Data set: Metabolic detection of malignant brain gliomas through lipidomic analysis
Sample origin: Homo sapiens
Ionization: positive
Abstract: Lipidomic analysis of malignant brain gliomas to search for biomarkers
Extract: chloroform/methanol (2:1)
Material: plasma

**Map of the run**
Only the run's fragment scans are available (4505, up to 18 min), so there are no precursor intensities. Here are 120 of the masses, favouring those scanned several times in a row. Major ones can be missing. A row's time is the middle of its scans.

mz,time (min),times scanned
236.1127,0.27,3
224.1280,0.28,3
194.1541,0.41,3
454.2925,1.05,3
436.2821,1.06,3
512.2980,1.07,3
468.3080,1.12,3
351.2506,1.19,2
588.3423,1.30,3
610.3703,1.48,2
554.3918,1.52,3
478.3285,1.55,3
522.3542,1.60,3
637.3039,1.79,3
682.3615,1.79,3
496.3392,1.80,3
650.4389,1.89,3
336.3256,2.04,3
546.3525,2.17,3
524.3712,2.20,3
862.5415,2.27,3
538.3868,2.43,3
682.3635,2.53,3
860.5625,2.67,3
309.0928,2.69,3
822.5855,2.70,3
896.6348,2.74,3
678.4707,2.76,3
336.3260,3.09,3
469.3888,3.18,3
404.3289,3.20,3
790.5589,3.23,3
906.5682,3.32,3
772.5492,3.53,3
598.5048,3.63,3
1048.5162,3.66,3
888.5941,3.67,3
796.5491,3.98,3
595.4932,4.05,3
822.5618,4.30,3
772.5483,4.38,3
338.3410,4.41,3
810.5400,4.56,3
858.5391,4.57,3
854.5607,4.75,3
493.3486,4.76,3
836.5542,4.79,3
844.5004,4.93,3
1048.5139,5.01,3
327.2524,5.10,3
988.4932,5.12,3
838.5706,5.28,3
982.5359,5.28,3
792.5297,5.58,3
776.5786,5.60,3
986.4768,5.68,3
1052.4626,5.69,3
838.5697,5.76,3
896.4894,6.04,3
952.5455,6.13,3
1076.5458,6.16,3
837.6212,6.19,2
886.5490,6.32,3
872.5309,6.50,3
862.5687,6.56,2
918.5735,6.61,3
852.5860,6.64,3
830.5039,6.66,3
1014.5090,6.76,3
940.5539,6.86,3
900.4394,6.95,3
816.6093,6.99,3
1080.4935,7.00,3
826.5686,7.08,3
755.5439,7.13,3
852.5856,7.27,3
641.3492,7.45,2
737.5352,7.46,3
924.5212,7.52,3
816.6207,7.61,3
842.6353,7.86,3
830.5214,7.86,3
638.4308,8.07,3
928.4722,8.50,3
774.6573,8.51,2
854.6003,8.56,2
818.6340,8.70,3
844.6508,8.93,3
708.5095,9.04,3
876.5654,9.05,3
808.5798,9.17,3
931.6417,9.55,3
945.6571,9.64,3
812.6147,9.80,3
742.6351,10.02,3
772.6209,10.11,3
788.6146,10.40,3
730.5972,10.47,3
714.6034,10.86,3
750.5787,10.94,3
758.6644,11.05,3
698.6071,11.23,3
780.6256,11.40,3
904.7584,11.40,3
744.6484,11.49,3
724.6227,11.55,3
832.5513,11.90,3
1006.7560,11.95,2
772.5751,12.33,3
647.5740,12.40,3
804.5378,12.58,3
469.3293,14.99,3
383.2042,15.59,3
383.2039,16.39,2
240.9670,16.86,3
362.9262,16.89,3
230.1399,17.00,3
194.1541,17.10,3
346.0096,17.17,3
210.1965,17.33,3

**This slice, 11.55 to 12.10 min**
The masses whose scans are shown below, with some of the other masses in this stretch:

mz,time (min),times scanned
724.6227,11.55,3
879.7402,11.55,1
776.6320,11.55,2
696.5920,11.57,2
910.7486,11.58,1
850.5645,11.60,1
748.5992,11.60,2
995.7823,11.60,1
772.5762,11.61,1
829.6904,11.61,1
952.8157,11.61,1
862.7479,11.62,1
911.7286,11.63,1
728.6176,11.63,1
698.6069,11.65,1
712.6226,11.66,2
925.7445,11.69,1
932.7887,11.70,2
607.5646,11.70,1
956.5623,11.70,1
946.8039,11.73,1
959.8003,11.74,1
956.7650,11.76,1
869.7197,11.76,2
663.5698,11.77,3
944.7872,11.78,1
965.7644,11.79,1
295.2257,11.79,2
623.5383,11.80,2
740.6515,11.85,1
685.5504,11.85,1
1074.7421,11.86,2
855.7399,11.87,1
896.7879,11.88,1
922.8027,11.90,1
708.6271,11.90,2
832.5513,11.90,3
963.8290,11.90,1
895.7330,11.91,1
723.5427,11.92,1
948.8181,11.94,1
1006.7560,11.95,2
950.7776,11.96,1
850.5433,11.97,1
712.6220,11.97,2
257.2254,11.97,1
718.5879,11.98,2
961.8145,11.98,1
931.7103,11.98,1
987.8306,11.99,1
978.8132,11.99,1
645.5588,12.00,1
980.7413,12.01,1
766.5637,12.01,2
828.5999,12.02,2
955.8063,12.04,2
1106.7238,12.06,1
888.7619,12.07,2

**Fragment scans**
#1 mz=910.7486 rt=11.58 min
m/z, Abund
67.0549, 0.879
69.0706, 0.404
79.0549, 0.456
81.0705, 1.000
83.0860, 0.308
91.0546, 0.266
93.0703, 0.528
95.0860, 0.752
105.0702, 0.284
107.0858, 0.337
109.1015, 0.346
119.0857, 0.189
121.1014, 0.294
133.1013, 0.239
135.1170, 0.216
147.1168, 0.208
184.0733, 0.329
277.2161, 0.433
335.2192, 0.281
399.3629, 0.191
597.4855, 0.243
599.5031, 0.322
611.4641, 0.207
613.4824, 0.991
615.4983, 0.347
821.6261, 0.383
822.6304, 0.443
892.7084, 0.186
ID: Fragments with one fitting formula: 147.1168 C11H15+, 135.1170 C10H15+, 133.1013 C10H13+, 121.1014 C9H13+, 119.0857 C9H11+, 109.1015 C8H13+, 107.0858 C8H11+, 105.0702 C8H9+, 95.0860 C7H11+, 93.0703 C7H9+, 91.0546 C7H7+, 83.0860 C6H11+, 81.0705 C6H9+, 79.0549 C6H7+, 69.0706 C5H9+, 67.0549 C5H7+. Formula: undetermined. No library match.

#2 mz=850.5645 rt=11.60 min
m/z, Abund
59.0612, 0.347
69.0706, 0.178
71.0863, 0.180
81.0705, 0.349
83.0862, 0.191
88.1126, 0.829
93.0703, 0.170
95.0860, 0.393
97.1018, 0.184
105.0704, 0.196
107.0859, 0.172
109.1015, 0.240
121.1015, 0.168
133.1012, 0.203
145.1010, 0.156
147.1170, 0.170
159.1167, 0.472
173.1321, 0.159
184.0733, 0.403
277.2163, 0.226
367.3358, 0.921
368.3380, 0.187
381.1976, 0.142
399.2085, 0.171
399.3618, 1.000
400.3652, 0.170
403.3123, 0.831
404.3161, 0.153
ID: Fragments with one fitting formula: 159.1167 C12H15+, 147.1170 C11H15+, 145.1010 C11H13+, 133.1012 C10H13+, 121.1015 C9H13+, 109.1015 C8H13+, 107.0859 C8H11+, 105.0704 C8H9+, 97.1018 C7H13+, 95.0860 C7H11+, 93.0703 C7H9+, 88.1126 C5H14N+, 83.0862 C6H11+, 81.0705 C6H9+, 71.0863 C5H11+, 69.0706 C5H9+, 59.0612 C2H7N2+. Formula: undetermined. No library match.

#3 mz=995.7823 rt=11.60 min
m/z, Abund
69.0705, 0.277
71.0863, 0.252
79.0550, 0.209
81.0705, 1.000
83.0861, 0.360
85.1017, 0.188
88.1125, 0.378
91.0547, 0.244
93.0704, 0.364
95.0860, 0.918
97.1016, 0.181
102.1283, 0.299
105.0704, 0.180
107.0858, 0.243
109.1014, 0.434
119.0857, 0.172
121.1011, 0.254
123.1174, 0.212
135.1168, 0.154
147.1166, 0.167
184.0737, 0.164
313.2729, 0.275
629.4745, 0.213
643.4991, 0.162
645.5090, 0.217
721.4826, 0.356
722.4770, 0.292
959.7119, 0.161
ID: Fragments with one fitting formula: 147.1166 C11H15+, 135.1168 C10H15+, 123.1174 C9H15+, 121.1011 C9H13+, 119.0857 C9H11+, 109.1014 C8H13+, 107.0858 C8H11+, 105.0704 C8H9+, 102.1283 C6H16N+, 97.1016 C7H13+, 95.0860 C7H11+, 93.0704 C7H9+, 91.0547 C7H7+, 88.1125 C5H14N+, 85.1017 C6H13+, 83.0861 C6H11+, 81.0705 C6H9+, 79.0550 C6H7+, 71.0863 C5H11+, 69.0705 C5H9+. Formula: undetermined. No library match.

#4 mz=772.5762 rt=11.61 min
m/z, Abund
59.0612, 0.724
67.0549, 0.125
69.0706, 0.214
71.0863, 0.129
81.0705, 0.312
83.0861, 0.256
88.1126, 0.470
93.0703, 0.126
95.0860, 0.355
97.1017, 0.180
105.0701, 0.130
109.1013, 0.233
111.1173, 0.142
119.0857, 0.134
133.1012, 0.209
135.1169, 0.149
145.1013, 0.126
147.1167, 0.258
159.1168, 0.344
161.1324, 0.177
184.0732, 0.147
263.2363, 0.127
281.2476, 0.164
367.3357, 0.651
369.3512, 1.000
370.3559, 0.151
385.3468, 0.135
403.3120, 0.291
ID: Fragments with one fitting formula: 161.1324 C12H17+, 159.1168 C12H15+, 147.1167 C11H15+, 145.1013 C11H13+, 135.1169 C10H15+, 133.1012 C10H13+, 119.0857 C9H11+, 111.1173 C8H15+, 109.1013 C8H13+, 105.0701 C8H9+, 97.1017 C7H13+, 95.0860 C7H11+, 93.0703 C7H9+, 88.1126 C5H14N+, 83.0861 C6H11+, 81.0705 C6H9+, 71.0863 C5H11+, 69.0706 C5H9+, 67.0549 C5H7+, 59.0612 C2H7N2+. Formula: undetermined. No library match.

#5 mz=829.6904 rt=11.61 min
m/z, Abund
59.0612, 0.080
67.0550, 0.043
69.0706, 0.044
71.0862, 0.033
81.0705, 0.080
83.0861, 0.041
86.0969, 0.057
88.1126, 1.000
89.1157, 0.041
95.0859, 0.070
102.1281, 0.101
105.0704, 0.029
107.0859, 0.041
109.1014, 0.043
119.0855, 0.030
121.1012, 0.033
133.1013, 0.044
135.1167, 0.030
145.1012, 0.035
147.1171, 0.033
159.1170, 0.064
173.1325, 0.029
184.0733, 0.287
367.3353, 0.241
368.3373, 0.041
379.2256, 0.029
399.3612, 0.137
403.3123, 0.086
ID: Best ion formula, uncertain: C48H94NO9+. What was isolated is the M+1 isotope of that ion.

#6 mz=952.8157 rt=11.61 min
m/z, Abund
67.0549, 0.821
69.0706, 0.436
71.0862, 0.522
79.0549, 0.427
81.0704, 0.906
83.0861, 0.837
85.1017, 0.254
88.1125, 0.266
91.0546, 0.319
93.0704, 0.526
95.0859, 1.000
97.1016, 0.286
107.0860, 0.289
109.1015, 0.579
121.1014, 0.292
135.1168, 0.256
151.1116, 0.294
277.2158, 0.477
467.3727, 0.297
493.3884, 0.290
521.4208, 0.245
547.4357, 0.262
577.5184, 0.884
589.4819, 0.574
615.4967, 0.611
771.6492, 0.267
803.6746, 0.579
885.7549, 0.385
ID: Fragments with one fitting formula: 135.1168 C10H15+, 121.1014 C9H13+, 109.1015 C8H13+, 107.0860 C8H11+, 97.1016 C7H13+, 95.0859 C7H11+, 93.0704 C7H9+, 91.0546 C7H7+, 88.1125 C5H14N+, 85.1017 C6H13+, 83.0861 C6H11+, 81.0704 C6H9+, 79.0549 C6H7+, 71.0862 C5H11+, 69.0706 C5H9+, 67.0549 C5H7+. Formula: undetermined. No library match.

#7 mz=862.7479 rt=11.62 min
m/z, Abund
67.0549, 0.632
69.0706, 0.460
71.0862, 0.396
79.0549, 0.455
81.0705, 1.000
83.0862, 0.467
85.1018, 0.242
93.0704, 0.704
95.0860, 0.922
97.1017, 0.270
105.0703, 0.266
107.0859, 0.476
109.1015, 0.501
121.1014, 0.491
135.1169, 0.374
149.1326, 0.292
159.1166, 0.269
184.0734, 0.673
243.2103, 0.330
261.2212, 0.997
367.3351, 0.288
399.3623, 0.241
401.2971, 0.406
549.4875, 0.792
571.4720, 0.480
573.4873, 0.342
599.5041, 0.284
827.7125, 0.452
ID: Losses from the precursor: H2O + NH3 to 827.7125. Fragments with one fitting formula: 159.1166 C12H15+, 149.1326 C11H17+, 135.1169 C10H15+, 121.1014 C9H13+, 109.1015 C8H13+, 107.0859 C8H11+, 105.0703 C8H9+, 97.1017 C7H13+, 95.0860 C7H11+, 93.0704 C7H9+, 85.1018 C6H13+, 83.0862 C6H11+, 81.0705 C6H9+, 79.0549 C6H7+, 71.0862 C5H11+, 69.0706 C5H9+, 67.0549 C5H7+. Formula: undetermined. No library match.

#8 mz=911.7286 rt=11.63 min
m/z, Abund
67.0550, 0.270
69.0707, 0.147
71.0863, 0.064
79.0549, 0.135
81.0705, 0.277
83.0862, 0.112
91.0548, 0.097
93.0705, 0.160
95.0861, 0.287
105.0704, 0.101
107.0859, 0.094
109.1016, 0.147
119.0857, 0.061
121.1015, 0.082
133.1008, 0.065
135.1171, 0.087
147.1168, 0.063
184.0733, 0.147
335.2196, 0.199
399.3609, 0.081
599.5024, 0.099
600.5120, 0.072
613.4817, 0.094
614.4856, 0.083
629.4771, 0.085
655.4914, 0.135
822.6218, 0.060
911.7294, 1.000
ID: Fragments with one fitting formula: 147.1168 C11H15+, 135.1171 C10H15+, 133.1008 C10H13+, 121.1015 C9H13+, 119.0857 C9H11+, 109.1016 C8H13+, 107.0859 C8H11+, 105.0704 C8H9+, 95.0861 C7H11+, 93.0705 C7H9+, 91.0548 C7H7+, 83.0862 C6H11+, 81.0705 C6H9+, 79.0549 C6H7+, 71.0863 C5H11+, 69.0707 C5H9+, 67.0550 C5H7+. Formula: undetermined. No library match.

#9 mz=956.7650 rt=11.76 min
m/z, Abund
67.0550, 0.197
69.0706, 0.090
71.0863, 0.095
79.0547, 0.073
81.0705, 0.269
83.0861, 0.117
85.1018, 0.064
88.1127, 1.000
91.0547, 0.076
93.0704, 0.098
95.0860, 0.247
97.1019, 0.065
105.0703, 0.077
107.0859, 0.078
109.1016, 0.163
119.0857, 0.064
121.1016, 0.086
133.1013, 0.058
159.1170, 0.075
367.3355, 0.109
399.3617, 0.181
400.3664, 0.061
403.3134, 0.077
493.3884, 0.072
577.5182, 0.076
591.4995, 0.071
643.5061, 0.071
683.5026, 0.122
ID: Best ion formula, uncertain: C57H107KNO7+. This ion alone may not settle the call.
Fragment ions: 683.5026: C41H72KO5+ | 643.5061: C39H72KO4+ | 591.4995: C37H67O5+ | 577.5182: C37H69O4+ | 493.3884: C30H53O5+ | 399.3617: C28H47O+ | 367.3355: C27H43+ | 159.1170: C12H15+ | 133.1013: C10H13+ | 121.1016: C9H13+ | 119.0857: C9H11+ | 109.1016: C8H13+ | 107.0859: C8H11+ | 105.0703: C8H9+ | 97.1019: C7H13+ | 95.0860: C7H11+ | 93.0704: C7H9+ | 91.0547: C7H7+ | 88.1127: C5H14N+ | 85.1018: C6H13+ | 83.0861: C6H11+ | 81.0705: C6H9+ | 79.0547: C6H7+ | 71.0863: C5H11+ | 69.0706: C5H9+ | 67.0550: C5H7+

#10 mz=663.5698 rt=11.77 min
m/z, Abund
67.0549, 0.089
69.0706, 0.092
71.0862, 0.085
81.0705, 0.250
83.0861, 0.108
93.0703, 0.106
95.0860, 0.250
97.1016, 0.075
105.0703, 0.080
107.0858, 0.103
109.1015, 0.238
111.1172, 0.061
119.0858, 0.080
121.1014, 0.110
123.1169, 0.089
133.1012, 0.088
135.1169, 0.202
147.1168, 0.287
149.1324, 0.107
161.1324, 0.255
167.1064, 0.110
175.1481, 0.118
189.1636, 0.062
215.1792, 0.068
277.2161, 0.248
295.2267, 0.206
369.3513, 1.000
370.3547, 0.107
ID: Tentatively CCCc1oc(CCCCCCCCC(=O)OC2CCC3(C)C(=CCC4C3CCC3(C)C(C(C)CCCC(C)C)CCC43)C2)c(C)c1C or a related isomer (C45H74O3, [M+H]+). Class: Steroids and steroid derivatives.
Fragment ions: 369.3513: C27H45+ | 295.2267: C18H31O3+ | 277.2161: C18H29O2+ | 215.1792: C16H23+ | 189.1636: C14H21+ | 175.1481: C13H19+ | 167.1064: C10H15O2+ | 161.1324: C12H17+ | 149.1324: C11H17+ | 147.1168: C11H15+ | 135.1169: C10H15+ | 133.1012: C10H13+ | 123.1169: C9H15+ | 121.1014: C9H13+ | 119.0858: C9H11+ | 111.1172: C8H15+ | 109.1015: C8H13+ | 107.0858: C8H11+ | 105.0703: C8H9+ | 97.1016: C7H13+ | 95.0860: C7H11+ | 93.0703: C7H9+ | 83.0861: C6H11+ | 81.0705: C6H9+ | 71.0862: C5H11+ | 69.0706: C5H9+ | 67.0549: C5H7+

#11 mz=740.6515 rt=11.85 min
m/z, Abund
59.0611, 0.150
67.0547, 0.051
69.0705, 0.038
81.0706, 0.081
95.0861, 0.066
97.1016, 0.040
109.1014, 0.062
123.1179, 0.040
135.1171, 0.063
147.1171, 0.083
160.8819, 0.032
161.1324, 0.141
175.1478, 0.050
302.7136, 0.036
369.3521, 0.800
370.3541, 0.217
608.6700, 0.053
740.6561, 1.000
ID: Best ion formula, uncertain: C48H86NO4+. This scan alone may not settle the call.
Fragment ions: 740.6561: precursor | 369.3521: C27H45+ | 175.1478: C13H19+ | 161.1324: C12H17+ | 147.1171: C11H15+ | 135.1171: C10H15+ | 123.1179: C9H15+ | 109.1014: C8H13+ | 97.1016: C7H13+ | 95.0861: C7H11+ | 81.0706: C6H9+ | 69.0705: C5H9+ | 67.0547: C5H7+

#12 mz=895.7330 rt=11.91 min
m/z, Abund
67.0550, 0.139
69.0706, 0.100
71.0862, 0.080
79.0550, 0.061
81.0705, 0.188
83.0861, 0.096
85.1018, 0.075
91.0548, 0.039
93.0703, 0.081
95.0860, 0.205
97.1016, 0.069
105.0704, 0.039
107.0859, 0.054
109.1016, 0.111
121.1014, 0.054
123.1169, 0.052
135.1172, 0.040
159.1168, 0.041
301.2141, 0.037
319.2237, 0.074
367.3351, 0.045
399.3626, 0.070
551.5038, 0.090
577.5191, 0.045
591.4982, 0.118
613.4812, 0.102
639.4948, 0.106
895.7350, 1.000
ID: Best ion formula, uncertain: C55H100NaO7+.
Fragment ions: 895.7350: precursor | 639.4948: C39H68NaO5+ | 319.2237: C18H32NaO3+ | 301.2141: C18H30NaO2+ | 159.1168: C12H15+ | 135.1172: C10H15+ | 123.1169: C9H15+ | 121.1014: C9H13+ | 109.1016: C8H13+ | 107.0859: C8H11+ | 105.0704: C8H9+ | 97.1016: C7H13+ | 95.0860: C7H11+ | 93.0703: C7H9+ | 91.0548: C7H7+ | 85.1018: C6H13+ | 83.0861: C6H11+ | 81.0705: C6H9+ | 79.0550: C6H7+ | 71.0862: C5H11+ | 69.0706: C5H9+ | 67.0550: C5H7+

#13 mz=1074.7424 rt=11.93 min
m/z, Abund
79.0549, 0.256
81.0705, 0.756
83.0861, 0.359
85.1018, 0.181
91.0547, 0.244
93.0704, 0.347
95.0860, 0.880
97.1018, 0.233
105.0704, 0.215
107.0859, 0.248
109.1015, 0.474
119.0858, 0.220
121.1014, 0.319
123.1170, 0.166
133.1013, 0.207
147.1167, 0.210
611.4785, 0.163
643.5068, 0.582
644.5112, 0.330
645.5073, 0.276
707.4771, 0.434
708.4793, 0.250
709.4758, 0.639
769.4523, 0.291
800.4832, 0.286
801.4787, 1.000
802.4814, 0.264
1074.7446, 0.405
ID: Fragments with one fitting formula: 147.1167 C11H15+, 133.1013 C10H13+, 123.1170 C9H15+, 121.1014 C9H13+, 119.0858 C9H11+, 109.1015 C8H13+, 107.0859 C8H11+, 105.0704 C8H9+, 97.1018 C7H13+, 95.0860 C7H11+, 93.0704 C7H9+, 91.0547 C7H7+, 85.1018 C6H13+, 83.0861 C6H11+, 81.0705 C6H9+, 79.0549 C6H7+. Formula: undetermined. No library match.

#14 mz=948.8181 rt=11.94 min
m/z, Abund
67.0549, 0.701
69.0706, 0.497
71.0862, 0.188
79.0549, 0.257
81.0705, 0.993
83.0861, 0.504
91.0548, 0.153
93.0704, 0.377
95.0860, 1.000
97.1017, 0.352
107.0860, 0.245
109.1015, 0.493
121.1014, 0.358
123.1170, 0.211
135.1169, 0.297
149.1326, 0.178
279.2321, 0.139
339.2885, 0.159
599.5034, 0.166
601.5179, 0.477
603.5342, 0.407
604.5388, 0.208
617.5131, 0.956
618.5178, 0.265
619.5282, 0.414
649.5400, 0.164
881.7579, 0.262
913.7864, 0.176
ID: Ion C58H110NO8+, likely [M+NH4]+ of C58H106O8; structure open. This scan alone may not settle the call.
Fragment ions: 913.7864: C58H105O7+ | 881.7579: C57H101O6+ | 649.5400: C40H73O6+ | 619.5282: C39H71O5+ | 617.5131: C39H69O5+ | 603.5342: C39H71O4+ | 601.5179: C39H69O4+ | 339.2885: C21H39O3+ | 279.2321: C18H31O2+ | 149.1326: C11H17+ | 135.1169: C10H15+ | 123.1170: C9H15+ | 121.1014: C9H13+ | 109.1015: C8H13+ | 107.0860: C8H11+ | 97.1017: C7H13+ | 95.0860: C7H11+ | 93.0704: C7H9+ | 91.0548: C7H7+ | 83.0861: C6H11+ | 81.0705: C6H9+ | 79.0549: C6H7+ | 71.0862: C5H11+ | 69.0706: C5H9+ | 67.0549: C5H7+

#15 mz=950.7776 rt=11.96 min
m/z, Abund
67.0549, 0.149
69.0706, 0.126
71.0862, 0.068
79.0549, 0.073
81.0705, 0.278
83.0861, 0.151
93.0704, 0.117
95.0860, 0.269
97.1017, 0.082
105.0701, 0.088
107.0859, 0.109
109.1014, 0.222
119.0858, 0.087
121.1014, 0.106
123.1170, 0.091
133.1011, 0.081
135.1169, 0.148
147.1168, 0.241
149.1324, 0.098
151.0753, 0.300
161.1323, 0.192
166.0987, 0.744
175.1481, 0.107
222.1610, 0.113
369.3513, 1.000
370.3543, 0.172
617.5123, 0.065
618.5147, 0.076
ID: Best ion formula, uncertain: C60H104NO7+.
Fragment ions: 618.5147: C38H68NO5+ | 617.5123: C39H69O5+ | 369.3513: C27H45+ | 222.1610: C14H22O2+• | 175.1481: C13H19+ | 166.0987: C10H14O2+• | 161.1323: C12H17+ | 151.0753: C9H11O2+ | 149.1324: C11H17+ | 147.1168: C11H15+ | 135.1169: C10H15+ | 133.1011: C10H13+ | 123.1170: C9H15+ | 121.1014: C9H13+ | 119.0858: C9H11+ | 109.1014: C8H13+ | 107.0859: C8H11+ | 105.0701: C8H9+ | 97.1017: C7H13+ | 95.0860: C7H11+ | 93.0704: C7H9+ | 83.0861: C6H11+ | 81.0705: C6H9+ | 79.0549: C6H7+ | 71.0862: C5H11+ | 69.0706: C5H9+ | 67.0549: C5H7+

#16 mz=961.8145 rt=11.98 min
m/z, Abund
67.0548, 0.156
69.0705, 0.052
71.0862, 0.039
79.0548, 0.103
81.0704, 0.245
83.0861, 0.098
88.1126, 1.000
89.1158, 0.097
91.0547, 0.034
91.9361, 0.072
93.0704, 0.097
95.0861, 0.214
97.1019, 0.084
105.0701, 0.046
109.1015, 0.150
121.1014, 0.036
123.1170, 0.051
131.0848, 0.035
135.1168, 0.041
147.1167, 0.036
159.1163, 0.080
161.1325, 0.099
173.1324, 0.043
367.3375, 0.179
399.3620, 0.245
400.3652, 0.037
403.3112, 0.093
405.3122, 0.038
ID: Fragments with one fitting formula: 161.1325 C12H17+, 123.1170 C9H15+, 109.1015 C8H13+, 97.1019 C7H13+, 95.0861 C7H11+, 93.0704 C7H9+, 88.1126 C5H14N+, 83.0861 C6H11+, 81.0704 C6H9+, 79.0548 C6H7+, 69.0705 C5H9+, 67.0548 C5H7+. Formula: undetermined. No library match.

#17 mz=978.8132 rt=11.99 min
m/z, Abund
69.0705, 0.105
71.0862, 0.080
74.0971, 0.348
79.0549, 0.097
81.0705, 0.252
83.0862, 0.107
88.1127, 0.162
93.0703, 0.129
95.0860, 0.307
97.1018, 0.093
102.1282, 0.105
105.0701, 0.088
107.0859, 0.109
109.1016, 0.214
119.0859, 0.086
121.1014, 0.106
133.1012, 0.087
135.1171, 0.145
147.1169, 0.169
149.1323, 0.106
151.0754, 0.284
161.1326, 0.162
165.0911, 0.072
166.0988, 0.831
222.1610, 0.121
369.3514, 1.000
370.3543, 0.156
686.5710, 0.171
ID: Fragments with one fitting formula: 161.1326 C12H17+, 149.1323 C11H17+, 147.1169 C11H15+, 135.1171 C10H15+, 133.1012 C10H13+, 121.1014 C9H13+, 119.0859 C9H11+, 109.1016 C8H13+, 107.0859 C8H11+, 105.0701 C8H9+, 102.1282 C6H16N+, 97.1018 C7H13+, 95.0860 C7H11+, 93.0703 C7H9+, 88.1127 C5H14N+, 83.0862 C6H11+, 81.0705 C6H9+, 79.0549 C6H7+, 74.0971 C4H12N+, 71.0862 C5H11+, 69.0705 C5H9+. Formula: undetermined. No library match.

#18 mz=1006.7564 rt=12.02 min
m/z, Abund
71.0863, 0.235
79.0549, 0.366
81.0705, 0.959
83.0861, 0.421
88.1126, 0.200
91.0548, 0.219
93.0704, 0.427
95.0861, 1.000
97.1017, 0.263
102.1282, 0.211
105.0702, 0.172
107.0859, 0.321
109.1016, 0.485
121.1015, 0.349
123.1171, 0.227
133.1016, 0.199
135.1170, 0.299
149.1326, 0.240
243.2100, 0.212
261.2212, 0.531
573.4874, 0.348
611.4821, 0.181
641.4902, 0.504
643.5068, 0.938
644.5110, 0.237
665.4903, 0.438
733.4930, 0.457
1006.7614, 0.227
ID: Fragments with one fitting formula: 149.1326 C11H17+, 135.1170 C10H15+, 133.1016 C10H13+, 123.1171 C9H15+, 121.1015 C9H13+, 109.1016 C8H13+, 107.0859 C8H11+, 105.0702 C8H9+, 102.1282 C6H16N+, 97.1017 C7H13+, 95.0861 C7H11+, 93.0704 C7H9+, 91.0548 C7H7+, 88.1126 C5H14N+, 83.0861 C6H11+, 81.0705 C6H9+, 79.0549 C6H7+, 71.0863 C5H11+. Formula: undetermined. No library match.

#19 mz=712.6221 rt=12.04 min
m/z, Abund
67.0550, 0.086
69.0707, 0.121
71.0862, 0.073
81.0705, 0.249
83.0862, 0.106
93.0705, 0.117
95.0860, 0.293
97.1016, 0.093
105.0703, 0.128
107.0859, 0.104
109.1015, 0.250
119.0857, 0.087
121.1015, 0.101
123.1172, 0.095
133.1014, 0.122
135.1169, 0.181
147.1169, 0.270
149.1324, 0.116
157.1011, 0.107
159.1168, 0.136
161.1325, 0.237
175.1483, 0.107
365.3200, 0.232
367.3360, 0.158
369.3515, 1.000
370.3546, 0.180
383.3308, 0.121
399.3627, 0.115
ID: Tentatively CCCCCCCCC=CCCCCCCCC(=O)OC(=O)OC1CCC2(C)C(=CCC3C2CCC2(C)C(C(C)CCCC(C)C)CCC32)C1 or a related isomer (C46H78O4, [M+NH4]+). Class: Steroids and steroid derivatives.
Fragment ions: 399.3627: C28H47O+ | 383.3308: C27H43O+ | 369.3515: C27H45+ | 367.3360: C27H43+ | 365.3200: C27H41+ | 175.1483: C13H19+ | 161.1325: C12H17+ | 159.1168: C12H15+ | 157.1011: C12H13+ | 149.1324: C11H17+ | 147.1169: C11H15+ | 135.1169: C10H15+ | 133.1014: C10H13+ | 123.1172: C9H15+ | 121.1015: C9H13+ | 119.0857: C9H11+ | 109.1015: C8H13+ | 107.0859: C8H11+ | 105.0703: C8H9+ | 97.1016: C7H13+ | 95.0860: C7H11+ | 93.0705: C7H9+ | 83.0862: C6H11+ | 81.0705: C6H9+ | 71.0862: C5H11+ | 69.0707: C5H9+ | 67.0550: C5H7+

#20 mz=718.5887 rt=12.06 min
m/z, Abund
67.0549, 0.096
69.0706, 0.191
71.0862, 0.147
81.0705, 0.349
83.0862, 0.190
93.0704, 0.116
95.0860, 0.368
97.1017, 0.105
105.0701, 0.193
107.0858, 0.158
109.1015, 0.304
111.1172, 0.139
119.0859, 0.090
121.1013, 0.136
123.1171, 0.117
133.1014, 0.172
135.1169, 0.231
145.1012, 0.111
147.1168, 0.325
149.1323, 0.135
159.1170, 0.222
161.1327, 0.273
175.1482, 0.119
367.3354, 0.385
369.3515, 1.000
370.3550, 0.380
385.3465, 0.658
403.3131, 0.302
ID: Best ion formula, uncertain: C45H81ClNO3+.
Fragment ions: 403.3131: C27H44Cl+ | 385.3465: C27H45O+ | 369.3515: C27H45+ | 367.3354: C27H43+ | 175.1482: C13H19+ | 161.1327: C12H17+ | 159.1170: C12H15+ | 149.1323: C11H17+ | 147.1168: C11H15+ | 145.1012: C11H13+ | 135.1169: C10H15+ | 133.1014: C10H13+ | 123.1171: C9H15+ | 121.1013: C9H13+ | 119.0859: C9H11+ | 111.1172: C8H15+ | 109.1015: C8H13+ | 107.0858: C8H11+ | 105.0701: C8H9+ | 97.1017: C7H13+ | 95.0860: C7H11+ | 93.0704: C7H9+ | 83.0862: C6H11+ | 81.0705: C6H9+ | 71.0862: C5H11+ | 69.0706: C5H9+ | 67.0549: C5H7+

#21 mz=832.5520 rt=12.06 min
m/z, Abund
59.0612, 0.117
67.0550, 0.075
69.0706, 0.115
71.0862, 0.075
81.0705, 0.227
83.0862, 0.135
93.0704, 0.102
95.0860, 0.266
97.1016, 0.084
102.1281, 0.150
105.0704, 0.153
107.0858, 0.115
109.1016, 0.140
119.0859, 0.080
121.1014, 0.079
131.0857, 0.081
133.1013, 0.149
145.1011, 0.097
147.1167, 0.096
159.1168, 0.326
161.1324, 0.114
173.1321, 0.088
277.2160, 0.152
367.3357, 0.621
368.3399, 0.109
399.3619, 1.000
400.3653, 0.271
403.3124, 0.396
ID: Fragments with one fitting formula: 161.1324 C12H17+, 159.1168 C12H15+, 147.1167 C11H15+, 145.1011 C11H13+, 133.1013 C10H13+, 131.0857 C10H11+, 121.1014 C9H13+, 119.0859 C9H11+, 109.1016 C8H13+, 107.0858 C8H11+, 105.0704 C8H9+, 102.1281 C6H16N+, 97.1016 C7H13+, 95.0860 C7H11+, 93.0704 C7H9+, 83.0862 C6H11+, 81.0705 C6H9+, 71.0862 C5H11+, 69.0706 C5H9+, 67.0550 C5H7+, 59.0612 C2H7N2+. Formula: undetermined. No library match.

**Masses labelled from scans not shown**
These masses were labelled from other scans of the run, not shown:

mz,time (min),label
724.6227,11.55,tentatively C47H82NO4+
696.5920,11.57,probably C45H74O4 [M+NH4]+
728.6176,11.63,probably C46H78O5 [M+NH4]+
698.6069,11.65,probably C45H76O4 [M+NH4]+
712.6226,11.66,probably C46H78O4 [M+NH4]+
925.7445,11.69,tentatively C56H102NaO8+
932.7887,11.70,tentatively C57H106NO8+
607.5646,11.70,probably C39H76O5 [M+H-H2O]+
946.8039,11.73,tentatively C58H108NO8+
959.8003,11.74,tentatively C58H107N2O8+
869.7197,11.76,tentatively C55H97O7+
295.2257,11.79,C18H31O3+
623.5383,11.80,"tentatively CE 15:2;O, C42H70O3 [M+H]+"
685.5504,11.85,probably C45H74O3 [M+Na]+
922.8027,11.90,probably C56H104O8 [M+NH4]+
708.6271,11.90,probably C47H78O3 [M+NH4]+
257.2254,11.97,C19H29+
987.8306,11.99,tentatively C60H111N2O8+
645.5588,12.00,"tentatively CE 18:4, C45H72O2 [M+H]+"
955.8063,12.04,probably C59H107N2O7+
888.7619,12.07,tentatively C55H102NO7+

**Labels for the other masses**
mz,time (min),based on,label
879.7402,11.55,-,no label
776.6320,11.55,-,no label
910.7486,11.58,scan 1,no label
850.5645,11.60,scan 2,no label
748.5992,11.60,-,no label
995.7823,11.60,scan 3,no label
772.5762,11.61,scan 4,no label
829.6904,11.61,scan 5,perhaps an isotope peak of C48H94NO9+
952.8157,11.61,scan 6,no label
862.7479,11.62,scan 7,no label
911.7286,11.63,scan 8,no label
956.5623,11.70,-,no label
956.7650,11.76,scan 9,tentatively C57H107KNO7+
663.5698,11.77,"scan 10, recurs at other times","tentatively CCCc1oc(CCCCCCCCC(=O)OC2CCC3(C)C(=CCC4C3CCC3(C)C(C(C)CCCC(C)C)CCC43)C2)c(C)c1C or an isomer, C45H74O3 [M+H]+ (perhaps background, or a peak's tail)"
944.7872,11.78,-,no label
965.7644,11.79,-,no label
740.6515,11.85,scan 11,tentatively C48H86NO4+
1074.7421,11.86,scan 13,no label
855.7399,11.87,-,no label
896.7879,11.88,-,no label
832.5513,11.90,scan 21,no label
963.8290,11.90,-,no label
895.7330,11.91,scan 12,tentatively C55H100NaO7+
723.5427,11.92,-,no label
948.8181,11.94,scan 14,probably C58H106O8 [M+NH4]+
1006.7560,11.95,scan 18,no label
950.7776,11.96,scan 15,tentatively C60H104NO7+
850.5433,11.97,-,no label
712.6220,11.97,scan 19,"tentatively CCCCCCCCC=CCCCCCCCC(=O)OC(=O)OC1CCC2(C)C(=CCC3C2CCC2(C)C(C(C)CCCC(C)C)CCC32)C1 or an isomer, C46H78O4 [M+NH4]+"
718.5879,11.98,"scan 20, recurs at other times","tentatively C45H81ClNO3+ (perhaps background, or a peak's tail)"
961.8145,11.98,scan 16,no label
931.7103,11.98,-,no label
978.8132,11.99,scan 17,no label
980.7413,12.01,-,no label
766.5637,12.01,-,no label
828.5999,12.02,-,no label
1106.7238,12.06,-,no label